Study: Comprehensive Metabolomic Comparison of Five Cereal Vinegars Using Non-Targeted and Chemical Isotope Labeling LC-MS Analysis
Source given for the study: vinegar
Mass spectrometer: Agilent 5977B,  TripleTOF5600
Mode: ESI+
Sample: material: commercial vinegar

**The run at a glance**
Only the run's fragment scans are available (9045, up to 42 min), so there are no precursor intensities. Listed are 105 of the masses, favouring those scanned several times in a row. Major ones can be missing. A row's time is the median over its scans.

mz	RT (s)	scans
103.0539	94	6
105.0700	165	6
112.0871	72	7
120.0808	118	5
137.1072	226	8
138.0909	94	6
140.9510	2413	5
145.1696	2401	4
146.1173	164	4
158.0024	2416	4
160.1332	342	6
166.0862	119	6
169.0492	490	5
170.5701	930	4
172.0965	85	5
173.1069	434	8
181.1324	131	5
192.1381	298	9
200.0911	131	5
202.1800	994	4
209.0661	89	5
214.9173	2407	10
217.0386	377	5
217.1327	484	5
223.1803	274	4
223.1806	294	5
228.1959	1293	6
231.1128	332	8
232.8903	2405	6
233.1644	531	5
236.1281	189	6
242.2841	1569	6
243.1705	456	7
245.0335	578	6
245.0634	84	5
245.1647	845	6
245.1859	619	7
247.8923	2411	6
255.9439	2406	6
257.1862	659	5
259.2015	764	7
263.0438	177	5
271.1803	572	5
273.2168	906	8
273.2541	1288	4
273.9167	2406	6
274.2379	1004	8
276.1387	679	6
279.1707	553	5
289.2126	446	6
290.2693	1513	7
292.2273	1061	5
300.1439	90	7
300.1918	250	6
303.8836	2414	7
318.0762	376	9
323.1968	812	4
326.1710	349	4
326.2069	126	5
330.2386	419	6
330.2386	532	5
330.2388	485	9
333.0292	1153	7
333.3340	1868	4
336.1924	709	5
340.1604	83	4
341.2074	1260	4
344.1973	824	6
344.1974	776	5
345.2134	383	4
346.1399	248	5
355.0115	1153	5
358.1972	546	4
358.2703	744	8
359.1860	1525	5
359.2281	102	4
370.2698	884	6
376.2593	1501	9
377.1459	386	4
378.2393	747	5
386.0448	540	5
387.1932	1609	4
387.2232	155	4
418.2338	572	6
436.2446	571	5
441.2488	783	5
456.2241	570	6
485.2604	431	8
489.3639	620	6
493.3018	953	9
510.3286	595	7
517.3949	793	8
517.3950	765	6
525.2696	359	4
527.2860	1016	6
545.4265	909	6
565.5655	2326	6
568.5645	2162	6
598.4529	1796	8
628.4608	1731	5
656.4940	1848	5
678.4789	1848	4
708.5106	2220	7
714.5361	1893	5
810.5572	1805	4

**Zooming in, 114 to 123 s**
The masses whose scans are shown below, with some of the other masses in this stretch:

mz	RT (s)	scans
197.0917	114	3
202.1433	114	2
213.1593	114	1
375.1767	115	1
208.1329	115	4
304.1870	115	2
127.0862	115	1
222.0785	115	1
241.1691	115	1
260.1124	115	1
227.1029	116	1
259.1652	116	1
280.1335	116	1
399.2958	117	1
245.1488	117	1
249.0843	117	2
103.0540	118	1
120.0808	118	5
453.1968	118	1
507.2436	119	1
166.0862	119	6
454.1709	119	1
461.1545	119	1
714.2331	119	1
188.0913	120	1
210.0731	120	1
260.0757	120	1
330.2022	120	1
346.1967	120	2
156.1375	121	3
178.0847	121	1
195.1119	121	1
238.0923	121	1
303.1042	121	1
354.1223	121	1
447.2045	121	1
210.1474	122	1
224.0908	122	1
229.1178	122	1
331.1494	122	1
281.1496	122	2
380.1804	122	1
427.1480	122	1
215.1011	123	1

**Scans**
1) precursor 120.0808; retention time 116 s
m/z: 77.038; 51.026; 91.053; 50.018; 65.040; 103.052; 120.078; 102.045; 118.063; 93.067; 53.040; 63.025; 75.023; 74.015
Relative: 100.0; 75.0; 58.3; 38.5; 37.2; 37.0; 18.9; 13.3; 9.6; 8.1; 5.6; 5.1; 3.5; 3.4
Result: The ion is C8H10N+. This ion alone may not settle the call.

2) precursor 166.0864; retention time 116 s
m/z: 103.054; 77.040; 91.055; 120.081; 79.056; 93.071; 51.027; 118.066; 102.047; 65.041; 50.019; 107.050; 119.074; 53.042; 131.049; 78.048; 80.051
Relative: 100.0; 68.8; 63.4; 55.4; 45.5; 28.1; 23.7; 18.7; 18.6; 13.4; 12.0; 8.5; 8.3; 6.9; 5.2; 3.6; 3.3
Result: Tentative: Phenylalanine (C9H11NO2, [M+H]+), c1ccccc1CC(N)C(=O)O, or a close isomer. (Carboxylic acids and derivatives).
Annotated peaks:
  m/z 77.040 C6H5+ loss of C3H7NO2
  m/z 91.055 C7H7+ loss of C2H5NO2
  m/z 93.071 C7H9+ loss of C2H3NO2
  m/z 102.047 C8H6+•
  m/z 103.054 C8H7+ loss of CH5NO2
  m/z 107.050 C7H7O+ loss of C2H5NO
  m/z 118.066 C8H8N+ loss of CH4O2
  m/z 120.081 C8H10N+ loss of CH2O2

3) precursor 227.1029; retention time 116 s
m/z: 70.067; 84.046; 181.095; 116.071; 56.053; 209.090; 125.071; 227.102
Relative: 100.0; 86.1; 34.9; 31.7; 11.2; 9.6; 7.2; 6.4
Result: Best ion formula, uncertain: C10H15N2O4+. This ion alone may not settle the call.

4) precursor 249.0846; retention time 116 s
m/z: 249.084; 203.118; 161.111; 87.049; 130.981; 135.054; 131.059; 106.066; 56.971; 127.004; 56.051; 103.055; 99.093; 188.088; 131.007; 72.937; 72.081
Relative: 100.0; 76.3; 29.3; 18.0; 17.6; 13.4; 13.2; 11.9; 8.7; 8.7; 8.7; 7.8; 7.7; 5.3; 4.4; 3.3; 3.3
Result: The ion is C10H14N2NaO4+. This ion alone may not settle the call.

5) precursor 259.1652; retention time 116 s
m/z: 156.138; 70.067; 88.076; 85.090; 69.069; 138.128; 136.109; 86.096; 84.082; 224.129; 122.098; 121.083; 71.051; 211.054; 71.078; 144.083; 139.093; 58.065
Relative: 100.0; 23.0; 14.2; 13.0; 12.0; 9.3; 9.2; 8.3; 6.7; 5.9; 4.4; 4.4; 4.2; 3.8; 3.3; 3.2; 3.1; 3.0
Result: Ion C12H23N2O4+, likely [M+H]+ of C12H22N2O4; structure open. Estimated probability 0.84.
Annotated peaks:
  m/z 69.069 C5H9+
  m/z 84.082 C5H10N+
  m/z 86.096 C5H12N+
  m/z 88.076 C4H10NO+
  m/z 138.128 C9H16N+
  m/z 156.138 C9H18NO+
  m/z 224.129 C12H18NO3+ loss of H2O + NH3

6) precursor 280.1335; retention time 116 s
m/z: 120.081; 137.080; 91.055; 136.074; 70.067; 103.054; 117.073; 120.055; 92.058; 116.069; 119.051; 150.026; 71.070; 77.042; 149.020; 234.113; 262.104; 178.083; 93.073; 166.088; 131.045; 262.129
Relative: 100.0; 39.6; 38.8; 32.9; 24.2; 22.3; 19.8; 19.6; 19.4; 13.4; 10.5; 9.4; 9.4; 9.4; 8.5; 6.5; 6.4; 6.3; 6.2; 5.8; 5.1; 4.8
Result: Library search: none. Formula: undetermined. Low-mass fragments fit 166.088 C9H12NO2+, 120.081 C8H10N+, 91.055 C7H7+.

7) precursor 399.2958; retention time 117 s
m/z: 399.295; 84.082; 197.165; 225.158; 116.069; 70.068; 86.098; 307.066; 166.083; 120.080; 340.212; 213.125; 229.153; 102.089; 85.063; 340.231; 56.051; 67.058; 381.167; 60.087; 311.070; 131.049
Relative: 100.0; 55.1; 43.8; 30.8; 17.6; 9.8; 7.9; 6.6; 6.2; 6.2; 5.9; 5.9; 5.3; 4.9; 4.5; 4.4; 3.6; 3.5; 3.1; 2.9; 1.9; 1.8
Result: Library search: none. Candidate ion formulas, none certain: C20H39N4O4+ 0.23. Low-mass fragments fit 86.098 C5H12N+, 84.082 C5H10N+.

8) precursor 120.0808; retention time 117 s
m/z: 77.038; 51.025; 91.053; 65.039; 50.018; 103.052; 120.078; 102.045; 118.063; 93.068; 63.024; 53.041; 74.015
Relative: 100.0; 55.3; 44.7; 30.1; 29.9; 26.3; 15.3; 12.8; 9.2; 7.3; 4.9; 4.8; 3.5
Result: The ion is C8H10N+. This ion alone may not settle the call.

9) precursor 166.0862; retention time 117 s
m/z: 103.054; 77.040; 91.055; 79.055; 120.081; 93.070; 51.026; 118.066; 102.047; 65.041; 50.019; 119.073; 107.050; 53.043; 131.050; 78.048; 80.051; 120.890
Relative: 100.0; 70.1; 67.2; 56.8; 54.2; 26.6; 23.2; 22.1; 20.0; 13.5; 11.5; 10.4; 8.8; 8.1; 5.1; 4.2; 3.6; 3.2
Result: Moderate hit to Phenylalanine, NC(Cc1ccccc1)C(=O)O; C9H11NO2 as [M+H]+. The formula is firmer than the structure. Class: Organic acids and derivatives / Carboxylic acids and derivatives.
Annotated peaks:
  m/z 77.040 C6H5+ loss of C3H7NO2
  m/z 79.055 C6H7+ loss of C3H5NO2
  m/z 91.055 C7H7+ loss of C2H5NO2
  m/z 93.070 C7H9+ loss of C2H3NO2
  m/z 102.047 C8H6+•
  m/z 103.054 C8H7+ loss of CH5NO2
  m/z 118.066 C8H8N+ loss of CH4O2
  m/z 119.073 C8H9N+•
  m/z 120.081 C8H10N+ loss of CH2O2

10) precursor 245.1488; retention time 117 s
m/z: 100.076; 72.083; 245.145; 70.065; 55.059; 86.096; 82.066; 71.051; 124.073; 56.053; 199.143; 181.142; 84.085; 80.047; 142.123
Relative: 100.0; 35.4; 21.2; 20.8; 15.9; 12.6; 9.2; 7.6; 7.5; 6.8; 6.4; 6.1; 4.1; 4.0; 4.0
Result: Ion C11H21N2O4+, likely [M+H]+ of C11H20N2O4; structure open. Estimated probability 0.97. Class: Carboxylic acids and derivatives.
Annotated peaks:
  m/z 70.065 C4H8N+
  m/z 82.066 C5H8N+
  m/z 86.096 C5H12N+
  m/z 100.076 C5H10NO+
  m/z 142.123 C8H16NO+
  m/z 199.143 C10H19N2O2+ loss of CH2O2

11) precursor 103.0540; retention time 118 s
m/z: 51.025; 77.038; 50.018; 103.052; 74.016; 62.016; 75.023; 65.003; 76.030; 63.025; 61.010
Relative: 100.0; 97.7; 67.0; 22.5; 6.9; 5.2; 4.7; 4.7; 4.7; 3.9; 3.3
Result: The ion is C8H7+. May be an in-source fragment. Much of the strong signal is not assigned to this ion.

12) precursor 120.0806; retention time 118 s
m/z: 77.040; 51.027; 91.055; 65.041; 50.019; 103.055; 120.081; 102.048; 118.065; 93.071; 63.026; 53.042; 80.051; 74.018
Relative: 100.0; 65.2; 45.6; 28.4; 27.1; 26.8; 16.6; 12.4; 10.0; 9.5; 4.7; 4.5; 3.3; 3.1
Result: The ion is C8H10N+. This ion alone may not settle the call. Much of the strong signal is not assigned to this ion.

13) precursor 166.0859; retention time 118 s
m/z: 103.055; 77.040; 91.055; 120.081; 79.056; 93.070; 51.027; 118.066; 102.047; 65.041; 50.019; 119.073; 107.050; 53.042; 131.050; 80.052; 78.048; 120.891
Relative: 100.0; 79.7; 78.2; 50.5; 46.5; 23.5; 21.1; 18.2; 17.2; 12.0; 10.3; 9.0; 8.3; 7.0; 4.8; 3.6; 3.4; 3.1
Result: Neutral formula C9H11NO2 ([M+H]+); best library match Phenylalanine, SMILES NC(Cc1ccccc1)C(=O)O. Compound class: Organic acids and derivatives > Carboxylic acids and derivatives.
Annotated peaks:
  m/z 91.055 C7H7+ benzyl/tropylium
  m/z 93.070 C7H9+ (*Cc1ccccc1)
  m/z 102.047 C8H6+•
  m/z 103.055 C8H7+ loss of CH5NO2
  m/z 118.066 C8H8N+ loss of CH4O2
  m/z 120.081 C8H10N+ phenylalanine immonium

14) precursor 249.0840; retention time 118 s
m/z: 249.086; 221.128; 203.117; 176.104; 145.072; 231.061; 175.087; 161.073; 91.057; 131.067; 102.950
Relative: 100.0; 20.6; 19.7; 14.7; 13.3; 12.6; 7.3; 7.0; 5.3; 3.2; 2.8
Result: The ion is C10H14N2NaO4+. This ion alone may not settle the call.

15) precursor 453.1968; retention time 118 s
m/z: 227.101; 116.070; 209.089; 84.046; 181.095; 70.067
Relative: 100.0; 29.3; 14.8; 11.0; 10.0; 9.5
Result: The ion is C20H29N4O8+. Estimated probability 0.93.
Annotated peaks:
  m/z 116.070 C5H10NO2+
  m/z 209.089 C5H13N4O5+

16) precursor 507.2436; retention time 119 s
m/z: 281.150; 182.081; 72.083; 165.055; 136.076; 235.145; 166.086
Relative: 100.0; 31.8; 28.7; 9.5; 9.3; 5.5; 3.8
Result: Best ion formula, uncertain: C24H35N4O8+. Estimated probability 0.64.
Annotated peaks:
  m/z 136.076 C8H10NO+
  m/z 165.055 C9H9O3+
  m/z 182.081 C9H12NO3+
  m/z 235.145 C13H19N2O2+
  m/z 281.150 C14H21N2O4+

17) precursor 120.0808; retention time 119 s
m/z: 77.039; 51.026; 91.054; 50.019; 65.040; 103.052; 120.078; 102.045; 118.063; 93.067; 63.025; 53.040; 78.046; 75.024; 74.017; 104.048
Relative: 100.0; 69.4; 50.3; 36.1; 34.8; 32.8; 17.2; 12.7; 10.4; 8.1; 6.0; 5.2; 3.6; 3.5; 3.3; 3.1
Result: The ion is C8H10N+. This ion alone may not settle the call.

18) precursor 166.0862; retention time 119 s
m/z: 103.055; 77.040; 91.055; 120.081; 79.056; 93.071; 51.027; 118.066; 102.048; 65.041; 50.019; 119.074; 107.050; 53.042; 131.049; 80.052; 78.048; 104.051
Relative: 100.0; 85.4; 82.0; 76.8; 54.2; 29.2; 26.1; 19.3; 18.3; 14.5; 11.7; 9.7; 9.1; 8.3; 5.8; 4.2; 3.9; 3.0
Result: Neutral formula C9H11NO2 ([M+H]+); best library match Phenylalanine, SMILES NC(Cc1ccccc1)C(=O)O. (Organic acids and derivatives > Carboxylic acids and derivatives).
Annotated peaks:
  m/z 91.055 C7H7+ benzyl/tropylium
  m/z 93.071 C7H9+ (*Cc1ccccc1)
  m/z 102.048 C8H6+•
  m/z 103.055 C8H7+ loss of CH5NO2
  m/z 107.050 C7H7O+ loss of C2H5NO
  m/z 118.066 C8H8N+ loss of CH4O2
  m/z 120.081 C8H10N+ phenylalanine immonium

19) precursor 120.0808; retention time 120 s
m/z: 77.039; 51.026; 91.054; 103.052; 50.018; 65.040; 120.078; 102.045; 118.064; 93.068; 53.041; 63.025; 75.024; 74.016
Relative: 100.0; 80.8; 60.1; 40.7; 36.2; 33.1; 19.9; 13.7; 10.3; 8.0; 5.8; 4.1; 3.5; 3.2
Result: The ion is C8H10N+. This ion alone may not settle the call.

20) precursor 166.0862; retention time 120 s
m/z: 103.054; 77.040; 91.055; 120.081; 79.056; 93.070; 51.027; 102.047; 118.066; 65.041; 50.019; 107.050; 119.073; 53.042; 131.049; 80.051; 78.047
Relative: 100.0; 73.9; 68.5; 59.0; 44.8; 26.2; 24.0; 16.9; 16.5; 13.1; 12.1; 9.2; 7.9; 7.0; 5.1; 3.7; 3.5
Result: [M+H]+ of Phenylalanine (C9H11NO2); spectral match. NC(Cc1ccccc1)C(=O)O. (Organic acids and derivatives / Carboxylic acids and derivatives).
Annotated peaks:
  m/z 77.040 C6H5+ phenyl
  m/z 91.055 C7H7+ benzyl/tropylium
  m/z 93.070 C7H9+ (*Cc1ccccc1)
  m/z 102.047 C8H6+•
  m/z 103.054 C8H7+ loss of CH5NO2
  m/z 107.050 C7H7O+ loss of C2H5NO
  m/z 118.066 C8H8N+ loss of CH4O2
  m/z 120.081 C8H10N+ phenylalanine immonium

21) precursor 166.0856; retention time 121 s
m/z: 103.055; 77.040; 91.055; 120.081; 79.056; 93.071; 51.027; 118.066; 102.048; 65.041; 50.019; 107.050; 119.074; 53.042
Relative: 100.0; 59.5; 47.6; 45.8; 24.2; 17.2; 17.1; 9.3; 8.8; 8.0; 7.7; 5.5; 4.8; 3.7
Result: The ion is C9H12NO2+. Estimated probability 0.92.
Annotated peaks:
  m/z 91.055 C7H7+ loss of C2H5NO2
  m/z 93.071 C7H9+ loss of C2H3NO2
  m/z 103.055 C8H7+ loss of CH5NO2
  m/z 107.050 C7H7O+ loss of C2H5NO
  m/z 118.066 C8H8N+ loss of CH4O2
  m/z 120.081 C8H10N+ loss of CH2O2

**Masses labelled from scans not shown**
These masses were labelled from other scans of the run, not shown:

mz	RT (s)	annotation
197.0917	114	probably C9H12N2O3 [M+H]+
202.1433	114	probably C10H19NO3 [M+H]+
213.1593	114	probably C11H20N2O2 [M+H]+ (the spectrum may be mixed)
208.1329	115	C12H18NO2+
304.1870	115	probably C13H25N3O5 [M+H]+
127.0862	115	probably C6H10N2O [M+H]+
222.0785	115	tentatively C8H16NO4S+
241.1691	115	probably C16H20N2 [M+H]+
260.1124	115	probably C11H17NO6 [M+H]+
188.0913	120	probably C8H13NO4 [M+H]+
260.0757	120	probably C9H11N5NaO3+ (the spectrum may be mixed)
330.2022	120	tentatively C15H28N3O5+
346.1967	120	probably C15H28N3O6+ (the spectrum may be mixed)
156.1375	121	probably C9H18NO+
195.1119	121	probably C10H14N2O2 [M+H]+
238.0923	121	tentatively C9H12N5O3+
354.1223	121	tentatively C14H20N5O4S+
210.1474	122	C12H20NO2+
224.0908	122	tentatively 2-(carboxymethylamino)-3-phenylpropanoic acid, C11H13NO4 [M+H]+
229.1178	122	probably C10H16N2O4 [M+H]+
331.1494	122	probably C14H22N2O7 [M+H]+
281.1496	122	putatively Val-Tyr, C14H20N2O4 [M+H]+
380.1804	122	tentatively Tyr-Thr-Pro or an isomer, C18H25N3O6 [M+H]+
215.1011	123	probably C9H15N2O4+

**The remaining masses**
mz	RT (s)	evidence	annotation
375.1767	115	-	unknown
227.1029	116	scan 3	tentatively C10H15N2O4+
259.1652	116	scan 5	probably C12H22N2O4 [M+H]+
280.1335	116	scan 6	unknown
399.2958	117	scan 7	unknown
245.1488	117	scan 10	probably C11H20N2O4 [M+H]+
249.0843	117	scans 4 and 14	probably C10H14N2NaO4+
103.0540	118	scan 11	probably C8H7+ (the spectrum may be mixed)
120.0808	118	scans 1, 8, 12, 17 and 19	probably C8H10N+
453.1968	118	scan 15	C20H29N4O8+
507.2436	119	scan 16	tentatively C24H35N4O8+
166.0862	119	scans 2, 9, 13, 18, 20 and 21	putatively Phenylalanine, C9H11NO2 [M+H]+
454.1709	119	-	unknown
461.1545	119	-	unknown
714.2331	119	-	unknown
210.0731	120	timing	probably [M+Na]+ of the molecule that gives 188.0913 (C8H13NO4)
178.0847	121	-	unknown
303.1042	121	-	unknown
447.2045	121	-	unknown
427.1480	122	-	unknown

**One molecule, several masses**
- At 120 s, 2 masses probably come from one molecule, C8H13NO4: 188.0913 [M+H]+ and 210.0731 [M+Na]+.